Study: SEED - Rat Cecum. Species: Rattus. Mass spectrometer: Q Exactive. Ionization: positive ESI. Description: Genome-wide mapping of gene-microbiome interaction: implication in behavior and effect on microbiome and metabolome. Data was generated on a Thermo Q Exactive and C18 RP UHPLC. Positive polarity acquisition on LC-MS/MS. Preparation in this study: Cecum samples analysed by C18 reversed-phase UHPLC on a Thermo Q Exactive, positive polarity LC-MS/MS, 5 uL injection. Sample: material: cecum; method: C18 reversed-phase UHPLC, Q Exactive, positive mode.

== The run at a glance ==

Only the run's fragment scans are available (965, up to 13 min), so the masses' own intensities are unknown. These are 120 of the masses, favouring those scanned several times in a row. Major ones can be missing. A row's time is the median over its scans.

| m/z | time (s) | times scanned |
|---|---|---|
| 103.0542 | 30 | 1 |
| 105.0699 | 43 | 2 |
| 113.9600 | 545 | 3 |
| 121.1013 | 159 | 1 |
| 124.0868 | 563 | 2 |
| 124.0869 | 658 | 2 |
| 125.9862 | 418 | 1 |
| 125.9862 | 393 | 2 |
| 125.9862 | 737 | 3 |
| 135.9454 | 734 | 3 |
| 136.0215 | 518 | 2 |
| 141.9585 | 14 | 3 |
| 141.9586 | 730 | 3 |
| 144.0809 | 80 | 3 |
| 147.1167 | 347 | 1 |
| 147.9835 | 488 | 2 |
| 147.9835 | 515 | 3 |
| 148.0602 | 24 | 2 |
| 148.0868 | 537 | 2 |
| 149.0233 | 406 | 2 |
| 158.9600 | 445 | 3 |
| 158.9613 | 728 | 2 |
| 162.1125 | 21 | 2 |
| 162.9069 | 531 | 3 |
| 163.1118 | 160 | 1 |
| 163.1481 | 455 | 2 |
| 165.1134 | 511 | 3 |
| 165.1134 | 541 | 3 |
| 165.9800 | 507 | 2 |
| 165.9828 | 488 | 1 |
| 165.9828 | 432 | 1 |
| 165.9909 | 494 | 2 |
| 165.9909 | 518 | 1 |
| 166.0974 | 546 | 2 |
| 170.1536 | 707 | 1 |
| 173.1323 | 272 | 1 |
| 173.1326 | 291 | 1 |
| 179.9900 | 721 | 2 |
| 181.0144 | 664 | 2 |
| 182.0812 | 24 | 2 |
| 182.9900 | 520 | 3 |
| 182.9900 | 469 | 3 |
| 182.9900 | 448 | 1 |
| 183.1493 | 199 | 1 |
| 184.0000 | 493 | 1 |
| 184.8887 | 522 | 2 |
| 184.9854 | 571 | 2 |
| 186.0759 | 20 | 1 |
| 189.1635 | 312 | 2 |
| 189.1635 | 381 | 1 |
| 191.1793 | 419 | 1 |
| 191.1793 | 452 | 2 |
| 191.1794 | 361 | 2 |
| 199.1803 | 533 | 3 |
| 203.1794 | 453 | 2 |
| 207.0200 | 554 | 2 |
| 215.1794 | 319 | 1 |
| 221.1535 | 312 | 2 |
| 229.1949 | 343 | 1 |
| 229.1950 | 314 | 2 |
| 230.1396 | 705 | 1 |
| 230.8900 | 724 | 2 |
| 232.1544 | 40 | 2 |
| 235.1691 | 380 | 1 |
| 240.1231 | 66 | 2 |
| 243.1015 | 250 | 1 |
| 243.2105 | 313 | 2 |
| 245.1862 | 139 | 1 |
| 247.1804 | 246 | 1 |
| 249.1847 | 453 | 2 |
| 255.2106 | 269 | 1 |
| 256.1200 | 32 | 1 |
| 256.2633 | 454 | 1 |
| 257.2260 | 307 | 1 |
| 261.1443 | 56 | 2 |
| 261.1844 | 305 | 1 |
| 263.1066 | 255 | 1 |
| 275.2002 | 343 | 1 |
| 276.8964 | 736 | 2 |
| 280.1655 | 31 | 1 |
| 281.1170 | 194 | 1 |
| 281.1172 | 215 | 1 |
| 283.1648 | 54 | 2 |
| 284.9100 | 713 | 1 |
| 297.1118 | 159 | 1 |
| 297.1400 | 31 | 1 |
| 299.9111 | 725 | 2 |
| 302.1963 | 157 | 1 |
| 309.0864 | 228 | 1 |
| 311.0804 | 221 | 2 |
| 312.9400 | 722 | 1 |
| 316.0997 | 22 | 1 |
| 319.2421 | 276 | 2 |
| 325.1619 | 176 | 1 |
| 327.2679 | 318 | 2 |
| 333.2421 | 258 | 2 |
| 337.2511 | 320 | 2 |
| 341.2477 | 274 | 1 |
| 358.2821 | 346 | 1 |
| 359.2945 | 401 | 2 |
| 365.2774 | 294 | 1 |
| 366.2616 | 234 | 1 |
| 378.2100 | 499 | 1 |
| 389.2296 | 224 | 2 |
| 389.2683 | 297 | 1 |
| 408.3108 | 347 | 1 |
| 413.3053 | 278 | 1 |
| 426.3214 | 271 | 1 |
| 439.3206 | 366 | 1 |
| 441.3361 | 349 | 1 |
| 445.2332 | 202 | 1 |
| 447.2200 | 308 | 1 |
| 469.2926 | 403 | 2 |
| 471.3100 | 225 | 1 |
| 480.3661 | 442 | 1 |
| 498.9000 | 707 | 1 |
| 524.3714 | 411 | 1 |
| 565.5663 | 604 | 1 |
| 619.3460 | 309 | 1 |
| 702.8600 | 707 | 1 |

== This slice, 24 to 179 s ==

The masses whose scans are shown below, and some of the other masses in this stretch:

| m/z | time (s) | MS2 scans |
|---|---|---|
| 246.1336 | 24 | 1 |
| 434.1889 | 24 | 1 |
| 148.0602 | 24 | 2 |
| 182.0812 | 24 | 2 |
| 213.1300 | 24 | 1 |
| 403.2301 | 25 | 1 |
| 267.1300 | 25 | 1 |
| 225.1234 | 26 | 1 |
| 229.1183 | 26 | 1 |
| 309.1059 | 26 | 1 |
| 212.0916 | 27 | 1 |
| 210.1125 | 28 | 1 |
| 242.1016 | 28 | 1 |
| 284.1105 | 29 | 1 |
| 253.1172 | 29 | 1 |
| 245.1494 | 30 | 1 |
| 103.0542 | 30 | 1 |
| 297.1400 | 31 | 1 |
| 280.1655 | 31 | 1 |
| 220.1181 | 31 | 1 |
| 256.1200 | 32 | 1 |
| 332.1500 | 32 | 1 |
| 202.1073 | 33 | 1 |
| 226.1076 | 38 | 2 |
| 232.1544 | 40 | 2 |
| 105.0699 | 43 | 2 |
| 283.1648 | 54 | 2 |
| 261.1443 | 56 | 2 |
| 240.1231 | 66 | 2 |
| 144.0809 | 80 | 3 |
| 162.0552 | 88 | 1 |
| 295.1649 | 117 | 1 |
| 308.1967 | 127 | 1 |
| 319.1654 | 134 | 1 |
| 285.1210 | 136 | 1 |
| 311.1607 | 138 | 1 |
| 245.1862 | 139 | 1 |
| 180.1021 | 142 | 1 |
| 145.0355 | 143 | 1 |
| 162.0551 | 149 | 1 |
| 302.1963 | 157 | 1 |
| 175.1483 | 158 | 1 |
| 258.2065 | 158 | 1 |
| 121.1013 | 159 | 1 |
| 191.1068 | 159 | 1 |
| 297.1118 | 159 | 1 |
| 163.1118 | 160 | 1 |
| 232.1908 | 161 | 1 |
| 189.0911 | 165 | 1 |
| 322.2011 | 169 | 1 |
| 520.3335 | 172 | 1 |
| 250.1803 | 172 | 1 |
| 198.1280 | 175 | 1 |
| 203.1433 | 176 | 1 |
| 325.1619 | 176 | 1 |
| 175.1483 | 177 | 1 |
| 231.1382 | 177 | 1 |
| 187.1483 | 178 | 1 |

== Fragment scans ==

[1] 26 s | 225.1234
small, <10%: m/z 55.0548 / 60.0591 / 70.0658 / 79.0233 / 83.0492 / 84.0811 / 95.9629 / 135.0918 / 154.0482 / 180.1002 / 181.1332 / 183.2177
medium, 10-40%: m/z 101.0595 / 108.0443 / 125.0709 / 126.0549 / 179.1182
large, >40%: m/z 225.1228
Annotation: C11H17N2O3+; most likely C11H16N2O3 as [M+H]+. No structure assigned. (p = 0.74).
Assigned peaks: 225.1228 precursor; 181.1332 C10H17N2O+ (loss of CO2); 179.1182 C10H15N2O+ (loss of CH2O2); 135.0918 C8H11N2+ (loss of C3H6O3); 126.0549 C6H8NO2+ (loss of C5H9NO); 125.0709 C6H9N2O+ (loss of C5H8O2); 108.0443 C6H6NO+ (loss of C5H11NO2); 101.0595 C5H9O2+ (loss of C6H8N2O); 84.0811 C5H10N+ (loss of C6H7NO3); 83.0492 C5H7O+ (loss of C6H10N2O2); 70.0658 C4H8N+ (loss of C7H9NO3); 55.0548 C4H7+ (loss of C7H10N2O3)

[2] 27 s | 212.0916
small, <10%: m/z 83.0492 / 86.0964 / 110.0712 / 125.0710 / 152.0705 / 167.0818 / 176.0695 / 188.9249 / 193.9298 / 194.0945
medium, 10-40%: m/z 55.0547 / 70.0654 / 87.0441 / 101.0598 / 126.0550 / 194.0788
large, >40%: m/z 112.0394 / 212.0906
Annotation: C10H14NO4+; most likely C10H13NO4 as [M+H]+. No structure assigned. (p = 0.85).
Assigned peaks: 212.0906 precursor; 152.0705 C8H10NO2+ (loss of C2H4O2); 126.0550 C6H8NO2+ (loss of C4H6O2); 112.0394 C5H6NO2+ (loss of C5H8O2); 101.0598 C5H9O2+ (loss of C5H5NO2); 87.0441 C4H7O2+ (loss of C6H7NO2); 83.0492 C5H7O+ (loss of C5H7NO3); 70.0654 C4H8N+ (loss of C6H6O4); 55.0547 C4H7+ (loss of C6H7NO4)

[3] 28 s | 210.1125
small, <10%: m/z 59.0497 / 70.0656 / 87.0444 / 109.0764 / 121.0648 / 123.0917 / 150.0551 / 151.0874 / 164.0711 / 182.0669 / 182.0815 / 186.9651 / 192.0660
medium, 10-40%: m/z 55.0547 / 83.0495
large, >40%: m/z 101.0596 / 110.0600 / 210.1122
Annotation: Composition C11H16NO3+; not identified further. (p = 0.99).
Assigned peaks: 210.1122 precursor; 182.0815 C9H12NO3+ (loss of C2H4); 164.0711 C9H10NO2+ (loss of C2H6O); 150.0551 C8H8NO2+ (loss of C3H8O); 121.0648 C8H9O+ (loss of C3H7NO2); 110.0600 C6H8NO+ (loss of C5H8O2); 101.0596 C5H9O2+ (loss of C6H7NO); 87.0444 C4H7O2+ (loss of C7H9NO); 83.0495 C5H7O+ (loss of C6H9NO2); 70.0656 C4H8N+ (loss of C7H8O3); 59.0497 C3H7O+ (loss of C8H9NO2); 55.0547 C4H7+ (loss of C7H9NO3)

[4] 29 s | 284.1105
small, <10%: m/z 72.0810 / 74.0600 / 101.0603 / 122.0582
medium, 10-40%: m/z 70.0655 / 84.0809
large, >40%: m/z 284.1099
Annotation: Composition C11H19NNaO6+; not identified further. Another ion of the same compound would help confirm this. (p = 0.96).
Assigned peaks: 284.1099 precursor; 122.0582 C5H9NNaO+ (loss of C6H10O5); 101.0603 C5H9O2+ (loss of C6H10NNaO4); 84.0809 C5H10N+; 74.0600 C3H8NO+; 72.0810 C4H10N+; 70.0655 C4H8N+

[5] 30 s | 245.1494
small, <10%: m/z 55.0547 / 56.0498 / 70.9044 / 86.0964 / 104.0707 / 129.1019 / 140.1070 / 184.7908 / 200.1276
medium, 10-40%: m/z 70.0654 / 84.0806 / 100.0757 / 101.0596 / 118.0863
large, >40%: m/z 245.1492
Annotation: Composition C11H21N2O4+; not identified further. (p = 1.00). Class: Carboxylic acids and derivatives.
Assigned peaks: 245.1492 precursor; 200.1276 C10H18NO3+ (loss of CH3NO); 140.1070 C8H14NO+ (loss of C3H7NO3); 129.1019 C6H13N2O+ (loss of C5H8O3); 118.0863 C5H12NO2+ (loss of C6H9NO2); 104.0707 C4H10NO2+ (loss of C7H11NO2); 101.0596 C5H9O2+ (loss of C6H12N2O2); 100.0757 C5H10NO+ (loss of C6H11NO3); 86.0964 C5H12N+ (loss of C6H9NO4); 84.0806 C5H10N+ (loss of C6H11NO4); 70.0654 C4H8N+ (loss of C7H13NO4); 56.0498 C3H6N+ (loss of C8H15NO4); 55.0547 C4H7+ (loss of C7H14N2O4)

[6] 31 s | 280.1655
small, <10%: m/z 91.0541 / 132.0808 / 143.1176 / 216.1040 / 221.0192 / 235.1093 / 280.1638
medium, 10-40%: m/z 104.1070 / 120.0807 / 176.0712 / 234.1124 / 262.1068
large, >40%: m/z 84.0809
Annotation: Composition C14H22N3O3+; not identified further. (p = 0.98).
Assigned peaks: 280.1638 precursor; 234.1124 C13H16NO3+ (loss of CH6N2); 176.0712 C10H10NO2+ (loss of C4H12N2O); 143.1176 C7H15N2O+ (loss of C7H7NO2); 132.0808 C9H10N+ (loss of C5H12N2O3); 120.0807 C8H10N+ (loss of C6H12N2O3); 104.1070 C5H14NO+ (loss of C9H8N2O2); 91.0541 C7H7+ (loss of C7H15N3O3); 84.0809 C5H10N+ (loss of C9H12N2O3)

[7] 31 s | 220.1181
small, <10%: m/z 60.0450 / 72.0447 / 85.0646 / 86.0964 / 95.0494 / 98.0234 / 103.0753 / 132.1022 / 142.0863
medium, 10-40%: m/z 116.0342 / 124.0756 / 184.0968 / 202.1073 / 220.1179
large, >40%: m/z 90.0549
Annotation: Putatively pantothenic acid (C9H17NO5, [M+H]+): CC(C)(CO)C(O)C(=O)NCCC(=O)O. Belongs to Organic oxygen compounds > Organooxygen compounds.
Assigned peaks: 220.1179 precursor; 202.1073 C9H16NO4+ (loss of H2O); 184.0968 C9H14NO3+ (loss of 2 H2O); 142.0863 C7H12NO2+ (loss of C2H6O3); 124.0756 C7H10NO+; 116.0342 C4H6NO3+ (piece *C(=O)NCCC(=O)O); 103.0753 C5H11O2+ (piece *C(O)C(C)(C)CO); 98.0234 C4H4NO2+; 95.0494 C6H7O+; 90.0549 C3H8NO2+ (loss of C6H10O3); 86.0964 C5H12N+ (loss of C4H6O5); 85.0646 C5H9O+ (loss of C4H9NO4); 72.0447 C3H6NO+ (loss of C6H12O4)

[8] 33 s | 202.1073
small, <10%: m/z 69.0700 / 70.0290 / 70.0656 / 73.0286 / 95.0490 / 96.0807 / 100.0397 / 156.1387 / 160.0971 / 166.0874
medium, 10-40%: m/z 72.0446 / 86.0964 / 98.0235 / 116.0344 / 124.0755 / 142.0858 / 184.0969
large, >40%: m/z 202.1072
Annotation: Elutes with scan 7, and together they fit one molecule, C9H17NO5, as [M+H]+ there and [M+H-H2O]+ here. The ion is then C9H16NO4+.
Assigned peaks: 202.1072 precursor; 184.0969 C9H14NO3+ (loss of H2O); 160.0971 C7H14NO3+ (loss of C2H2O); 142.0858 C7H12NO2+ (loss of C2H4O2); 124.0755 C7H10NO+ (loss of C2H6O3); 116.0344 C4H6NO3+ (loss of C5H10O); 100.0397 C4H6NO2+ (loss of C5H10O2); 98.0235 C4H4NO2+ (loss of C5H12O2); 96.0807 C6H10N+ (loss of C3H6O4); 95.0490 C6H7O+ (loss of C3H9NO3); 86.0964 C5H12N+ (loss of C4H4O4); 73.0286 C3H5O2+ (loss of C6H11NO2); 72.0446 C3H6NO+ (loss of C6H10O3); 70.0656 C4H8N+ (loss of C5H8O4); 70.0290 C3H4NO+ (loss of C6H12O3); 69.0700 C5H9+ (loss of C4H7NO4)

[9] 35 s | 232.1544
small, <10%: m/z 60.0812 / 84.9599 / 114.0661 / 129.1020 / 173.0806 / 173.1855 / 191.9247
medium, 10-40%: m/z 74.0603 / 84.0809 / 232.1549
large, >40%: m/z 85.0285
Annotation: Fragments are those of a acylcarnitine. Mass fits CAR 4:0, C11H21NO4, as [M+H]+.
Assigned peaks: 232.1549 precursor; 173.0806 C8H13O4+ (loss of C3H9N); 85.0285 C4H5O2+ (loss of C7H17NO2); 84.0809 C5H10N+ (loss of C6H12O4); 74.0603 C3H8NO+ (loss of C8H14O3); 60.0812 C3H10N+ (loss of C8H12O4)

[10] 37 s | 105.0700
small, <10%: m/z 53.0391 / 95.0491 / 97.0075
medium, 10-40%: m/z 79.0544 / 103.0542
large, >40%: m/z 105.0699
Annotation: Composition C8H9+; not identified further. (p = 1.00).
Assigned peaks: 105.0699 precursor; 79.0544 C6H7+ (loss of C2H2); 53.0391 C4H5+ (loss of C4H4)

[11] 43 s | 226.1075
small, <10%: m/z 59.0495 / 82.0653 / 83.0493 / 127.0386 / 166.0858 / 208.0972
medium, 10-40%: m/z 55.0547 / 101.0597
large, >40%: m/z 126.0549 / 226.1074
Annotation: C11H16NO4+; most likely C11H15NO4 as [M+H]+. No structure assigned. (p = 0.95).
Assigned peaks: 226.1074 precursor; 208.0972 C11H14NO3+ (loss of H2O); 166.0858 C9H12NO2+ (loss of C2H4O2); 127.0386 C6H7O3+ (loss of C5H9NO); 126.0549 C6H8NO2+ (loss of C5H8O2); 101.0597 C5H9O2+ (loss of C6H7NO2); 83.0493 C5H7O+ (loss of C6H9NO3); 82.0653 C5H8N+ (loss of C6H8O4); 59.0495 C3H7O+ (loss of C8H9NO3); 55.0547 C4H7+ (loss of C7H9NO4)
Chance of each structure for C11H15NO4 [M+H]+: 5-(3-hydroxy-2-methyl-4-oxo-1-pyridinyl)pentanoic acid, Cc1c(O)c(=O)ccn1CCCCC(=O)O 0.17; Cc1cc(O)cc(=O)n1CCCCC(=O)O (in silico) 0.06; something else 0.77

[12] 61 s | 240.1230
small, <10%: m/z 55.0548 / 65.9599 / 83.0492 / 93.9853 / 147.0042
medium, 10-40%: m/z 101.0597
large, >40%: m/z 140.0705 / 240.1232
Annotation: Composition C12H18NO4+; not identified further. (p = 0.99).
Assigned peaks: 240.1232 precursor; 140.0705 C7H10NO2+ (loss of C5H8O2); 101.0597 C5H9O2+ (loss of C7H9NO2); 83.0492 C5H7O+ (loss of C7H11NO3); 55.0548 C4H7+ (loss of C8H11NO4)
Chance of each structure for C12H17NO4 [M+H]+: CCc1c(O)c(=O)ccn1CCCCC(=O)O (in silico) 0.17; something else 0.83

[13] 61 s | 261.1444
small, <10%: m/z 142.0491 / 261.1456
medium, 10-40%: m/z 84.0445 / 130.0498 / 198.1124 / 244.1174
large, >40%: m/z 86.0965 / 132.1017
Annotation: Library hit: gamma-Glutamylleucine; C11H20N2O5; [M+H]+; CC(C)CC(NC(=O)CCC(N)C(=O)O)C(=O)O. Stereochemistry is not determined. Compound class: Organic acids and derivatives > Carboxylic acids and derivatives.
Assigned peaks: 261.1456 precursor; 244.1174 C11H18NO5+ (loss of NH3); 198.1124 C10H16NO3+ (loss of CH5NO2); 142.0491 C6H8NO3+ (loss of C5H13NO2); 132.1017 C6H14NO2+ (loss of C5H7NO3); 130.0498 C5H8NO3+ (loss of C6H13NO2); 86.0965 C5H12N+ (loss of C6H9NO5); 84.0445 C4H6NO+ (loss of C7H15NO4)

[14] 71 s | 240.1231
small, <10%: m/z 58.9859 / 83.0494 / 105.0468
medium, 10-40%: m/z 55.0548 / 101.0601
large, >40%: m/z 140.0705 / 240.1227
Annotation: Composition C12H18NO4+; not identified further. (p = 0.99).
Assigned peaks: 240.1227 precursor; 140.0705 C7H10NO2+ (loss of C5H8O2); 101.0601 C5H9O2+ (loss of C7H9NO2); 83.0494 C5H7O+ (loss of C7H11NO3); 55.0548 C4H7+ (loss of C8H11NO4)
Chance of each structure for C12H17NO4 [M+H]+: CCc1c(O)c(=O)ccn1CCCCC(=O)O (in silico) 0.17; something else 0.83

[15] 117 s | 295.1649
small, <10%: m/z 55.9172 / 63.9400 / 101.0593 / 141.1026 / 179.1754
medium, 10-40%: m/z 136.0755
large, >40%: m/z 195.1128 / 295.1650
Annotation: Composition C15H23N2O4+; not identified further. (p = 0.99).
Assigned peaks: 295.1650 precursor; 195.1128 C10H15N2O2+ (loss of C5H8O2); 141.1026 C7H13N2O+ (loss of C8H10O3); 136.0755 C8H10NO+ (loss of C7H13NO3); 101.0593 C5H9O2+ (loss of C10H14N2O2)

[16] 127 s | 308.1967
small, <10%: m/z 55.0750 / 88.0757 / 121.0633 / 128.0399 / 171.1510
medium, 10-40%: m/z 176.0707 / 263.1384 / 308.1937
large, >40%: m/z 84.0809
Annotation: Composition C16H26N3O3+; not identified further. (p = 0.98).
Assigned peaks: 308.1937 precursor; 263.1384 C14H19N2O3+ (loss of C2H7N); 176.0707 C10H10NO2+ (loss of C6H16N2O); 88.0757 C4H10NO+; 84.0809 C5H10N+

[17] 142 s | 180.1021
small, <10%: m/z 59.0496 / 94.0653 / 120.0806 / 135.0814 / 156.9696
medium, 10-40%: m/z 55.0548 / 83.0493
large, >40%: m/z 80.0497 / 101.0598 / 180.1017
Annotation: Composition C10H14NO2+; not identified further. (p = 1.00).
Assigned peaks: 180.1017 precursor; 135.0814 C9H11O+ (loss of CH3NO); 120.0806 C8H10N+ (loss of C2H4O2); 101.0598 C5H9O2+ (loss of C5H5N); 94.0653 C6H8N+ (loss of C4H6O2); 83.0493 C5H7O+ (loss of C5H7NO); 80.0497 C5H6N+ (loss of C5H8O2); 59.0496 C3H7O+ (loss of C7H7NO); 55.0548 C4H7+ (loss of C6H7NO2)
Chance of each structure for C10H14NO2 [M]+: carboxybutylpyridinium, O=C(O)CCCC[n+]1ccccc1 0.29; something else 0.71

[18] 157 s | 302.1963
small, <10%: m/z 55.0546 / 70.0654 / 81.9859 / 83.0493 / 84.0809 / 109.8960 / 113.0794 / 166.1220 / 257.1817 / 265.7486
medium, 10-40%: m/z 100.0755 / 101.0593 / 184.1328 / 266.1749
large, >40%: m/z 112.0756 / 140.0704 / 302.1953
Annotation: C15H28NO5+; most likely C15H27NO5 as [M+H]+. No structure assigned. (p = 0.92).
Assigned peaks: 302.1953 precursor; 266.1749 C15H24NO3+ (loss of 2 H2O); 184.1328 C10H18NO2+ (loss of C5H10O3); 166.1220 C10H16NO+ (loss of C5H12O4); 140.0704 C7H10NO2+ (loss of C8H18O3); 112.0756 C6H10NO+ (loss of C9H18O4); 101.0593 C5H9O2+; 100.0755 C5H10NO+; 84.0809 C5H10N+; 83.0493 C5H7O+; 70.0654 C4H8N+; 55.0546 C4H7+

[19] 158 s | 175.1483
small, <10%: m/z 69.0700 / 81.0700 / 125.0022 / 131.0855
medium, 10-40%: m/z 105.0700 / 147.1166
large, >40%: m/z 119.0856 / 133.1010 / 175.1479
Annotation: Composition C13H19+; not identified further. (p = 1.00).
Assigned peaks: 175.1479 precursor; 147.1166 C11H15+ (loss of C2H4); 133.1010 C10H13+ (loss of C3H6); 131.0855 C10H11+ (loss of C3H8); 119.0856 C9H11+ (loss of C4H8); 105.0700 C8H9+ (loss of C5H10); 81.0700 C6H9+ (loss of C7H10); 69.0700 C5H9+ (loss of C8H10)
Chance of each structure for C13H20O [M+H-H2O]+: 2,5,5-trimethyl-1,3,6,7-tetrahydronaphthalen-2-ol, CC1(O)CC=C2C(=CCCC2(C)C)C1 0.12; CC1=CC2=CC(O)CC(C)(C)C2CC1 (in silico) 0.03; something else 0.85

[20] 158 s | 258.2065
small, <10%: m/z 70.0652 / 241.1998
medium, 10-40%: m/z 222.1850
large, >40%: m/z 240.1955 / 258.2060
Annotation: C14H28NO3+; most likely C14H27NO3 as [M+H]+. No structure assigned. (p = 0.95).
Assigned peaks: 258.2060 precursor; 240.1955 C14H26NO2+ (loss of H2O); 222.1850 C14H24NO+ (loss of 2 H2O); 70.0652 C4H8N+ (loss of C10H20O3)
Chance of each structure for C14H27NO3 [M+H]+: CC1NC(CCCCCCCC(=O)O)CCC1O 0.21; something else 0.79

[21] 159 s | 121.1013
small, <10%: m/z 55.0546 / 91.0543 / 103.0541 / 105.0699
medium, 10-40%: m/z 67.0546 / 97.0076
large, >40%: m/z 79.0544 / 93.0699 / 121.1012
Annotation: Composition C9H13+; not identified further. (p = 1.00).
Assigned peaks: 121.1012 precursor; 105.0699 C8H9+ (loss of CH4); 93.0699 C7H9+ (loss of C2H4); 91.0543 C7H7+ (loss of C2H6); 79.0544 C6H7+ (loss of C3H6); 67.0546 C5H7+ (loss of C4H6); 55.0546 C4H7+ (loss of C5H6)

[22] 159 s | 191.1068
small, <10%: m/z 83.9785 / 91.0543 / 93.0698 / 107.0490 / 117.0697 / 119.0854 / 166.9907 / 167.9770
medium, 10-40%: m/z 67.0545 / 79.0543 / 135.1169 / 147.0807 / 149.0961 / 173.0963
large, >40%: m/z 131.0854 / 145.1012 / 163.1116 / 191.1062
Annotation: Composition C12H15O2+; not identified further. (p = 1.00).
Assigned peaks: 191.1062 precursor; 173.0963 C12H13O+ (loss of H2O); 163.1116 C11H15O+ (loss of CO); 149.0961 C10H13O+ (loss of C2H2O); 147.0807 C10H11O+ (loss of C2H4O); 145.1012 C11H13+ (loss of CH2O2); 135.1169 C10H15+ (loss of C2O2); 131.0854 C10H11+ (loss of C2H4O2); 119.0854 C9H11+ (loss of C3H4O2); 117.0697 C9H9+ (loss of C3H6O2); 107.0490 C7H7O+ (loss of C5H8O); 93.0698 C7H9+ (loss of C5H6O2); 91.0543 C7H7+ (loss of C5H8O2); 79.0543 C6H7+ (loss of C6H8O2); 67.0545 C5H7+ (loss of C7H8O2)

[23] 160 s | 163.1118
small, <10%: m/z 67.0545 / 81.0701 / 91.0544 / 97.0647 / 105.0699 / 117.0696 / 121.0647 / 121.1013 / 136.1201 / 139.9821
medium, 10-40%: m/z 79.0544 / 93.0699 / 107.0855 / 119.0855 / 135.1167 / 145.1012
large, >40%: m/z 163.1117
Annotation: Composition C11H15O+; not identified further. (p = 1.00).
Assigned peaks: 163.1117 precursor; 145.1012 C11H13+ (loss of H2O); 135.1167 C10H15+ (loss of CO); 121.1013 C9H13+ (loss of C2H2O); 121.0647 C8H9O+ (loss of C3H6); 119.0855 C9H11+ (loss of C2H4O); 117.0696 C9H9+ (loss of C2H6O); 107.0855 C8H11+ (loss of C3H4O); 105.0699 C8H9+ (loss of C3H6O); 97.0647 C6H9O+ (loss of C5H6); 93.0699 C7H9+ (loss of C4H6O); 91.0544 C7H7+ (loss of C4H8O); 81.0701 C6H9+ (loss of C5H6O); 79.0544 C6H7+ (loss of C5H8O); 67.0545 C5H7+ (loss of C6H8O)

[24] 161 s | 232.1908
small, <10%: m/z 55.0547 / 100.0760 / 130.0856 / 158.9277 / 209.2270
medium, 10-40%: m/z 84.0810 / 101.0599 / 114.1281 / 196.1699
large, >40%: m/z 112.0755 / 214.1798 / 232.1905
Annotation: C12H26NO3+; most likely C12H25NO3 as [M+H]+. No structure assigned. (p = 0.99).
Assigned peaks: 232.1905 precursor; 214.1798 C12H24NO2+ (loss of H2O); 196.1699 C12H22NO+ (loss of 2 H2O); 130.0856 C6H12NO2+ (loss of C6H14O); 114.1281 C7H16N+ (loss of C5H10O3); 112.0755 C6H10NO+; 101.0599 C5H9O2+ (loss of C7H17NO); 100.0760 C5H10NO+ (loss of C7H16O2); 84.0810 C5H10N+ (loss of C7H16O3); 55.0547 C4H7+ (loss of C8H19NO3)

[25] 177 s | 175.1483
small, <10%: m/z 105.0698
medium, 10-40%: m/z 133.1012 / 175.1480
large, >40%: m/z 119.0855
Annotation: Composition C13H19+; not identified further. (p = 1.00).
Assigned peaks: 175.1480 precursor; 133.1012 C10H13+ (loss of C3H6); 119.0855 C9H11+ (loss of C4H8); 105.0698 C8H9+ (loss of C5H10)

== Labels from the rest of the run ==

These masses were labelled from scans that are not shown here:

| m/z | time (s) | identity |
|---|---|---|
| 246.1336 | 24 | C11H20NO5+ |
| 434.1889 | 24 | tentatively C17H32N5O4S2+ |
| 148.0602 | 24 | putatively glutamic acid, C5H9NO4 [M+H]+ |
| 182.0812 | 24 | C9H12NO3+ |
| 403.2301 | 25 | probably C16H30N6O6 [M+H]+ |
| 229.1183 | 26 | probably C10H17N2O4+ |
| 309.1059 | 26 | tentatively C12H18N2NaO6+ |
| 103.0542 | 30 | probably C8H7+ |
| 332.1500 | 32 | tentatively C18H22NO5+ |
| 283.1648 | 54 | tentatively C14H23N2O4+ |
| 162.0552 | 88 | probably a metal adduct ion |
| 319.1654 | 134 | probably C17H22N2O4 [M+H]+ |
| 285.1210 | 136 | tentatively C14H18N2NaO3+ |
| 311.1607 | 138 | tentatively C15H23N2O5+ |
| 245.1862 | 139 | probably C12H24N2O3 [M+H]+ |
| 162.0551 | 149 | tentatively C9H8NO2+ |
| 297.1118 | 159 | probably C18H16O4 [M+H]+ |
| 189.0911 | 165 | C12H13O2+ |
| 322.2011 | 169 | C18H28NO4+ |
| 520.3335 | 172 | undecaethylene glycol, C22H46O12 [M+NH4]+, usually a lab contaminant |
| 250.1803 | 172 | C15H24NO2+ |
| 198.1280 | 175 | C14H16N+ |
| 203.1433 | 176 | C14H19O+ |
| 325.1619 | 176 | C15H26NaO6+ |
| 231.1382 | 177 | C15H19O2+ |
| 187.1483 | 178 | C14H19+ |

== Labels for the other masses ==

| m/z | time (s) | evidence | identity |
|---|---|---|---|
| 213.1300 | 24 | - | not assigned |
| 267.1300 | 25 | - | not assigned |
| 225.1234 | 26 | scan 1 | probably C11H16N2O3 [M+H]+ |
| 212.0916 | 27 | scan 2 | probably C10H13NO4 [M+H]+ |
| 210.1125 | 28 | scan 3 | C11H16NO3+ |
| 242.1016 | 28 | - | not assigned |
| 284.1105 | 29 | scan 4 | probably C11H19NNaO6+ |
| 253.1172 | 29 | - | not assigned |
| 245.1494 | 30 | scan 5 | C11H21N2O4+ |
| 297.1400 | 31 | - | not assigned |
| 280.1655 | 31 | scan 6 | C14H22N3O3+ |
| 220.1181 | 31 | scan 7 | putatively pantothenic acid, C9H17NO5 [M+H]+ |
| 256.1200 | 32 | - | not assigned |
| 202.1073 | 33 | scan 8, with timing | probably [M+H-H2O]+ of the molecule that gives 220.1181 (putatively pantothenic acid) |
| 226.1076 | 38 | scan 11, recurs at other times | probably C11H15NO4 [M+H]+ (perhaps background, or a peak's tail) |
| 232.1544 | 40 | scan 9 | CAR 4:0, C11H21NO4 [M+H]+ |
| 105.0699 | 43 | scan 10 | C8H9+ |
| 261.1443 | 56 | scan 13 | putatively gamma-Glutamylleucine or an isomer, C11H20N2O5 [M+H]+ |
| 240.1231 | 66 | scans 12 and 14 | C12H18NO4+ |
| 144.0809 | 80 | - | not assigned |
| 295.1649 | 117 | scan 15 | C15H23N2O4+ |
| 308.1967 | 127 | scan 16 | C16H26N3O3+ |
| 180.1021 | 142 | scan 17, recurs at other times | C10H14NO2+ (perhaps background, or a peak's tail) |
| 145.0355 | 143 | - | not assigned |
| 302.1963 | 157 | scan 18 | probably C15H27NO5 [M+H]+ |
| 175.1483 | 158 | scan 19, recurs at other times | C13H19+ (perhaps background, or a peak's tail) |
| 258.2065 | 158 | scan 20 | probably C14H27NO3 [M+H]+ |
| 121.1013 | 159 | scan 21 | C9H13+ |
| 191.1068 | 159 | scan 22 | C12H15O2+ |
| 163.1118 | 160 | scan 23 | C11H15O+ |
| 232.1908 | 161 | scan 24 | probably C12H25NO3 [M+H]+ |
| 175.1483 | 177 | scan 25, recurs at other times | C13H19+ (perhaps background, or a peak's tail) |

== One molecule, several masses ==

- At 31 s, 2 masses probably come from one molecule, putatively pantothenic acid (C9H17NO5): 220.1181 [M+H]+ and 202.1073 [M+H-H2O]+.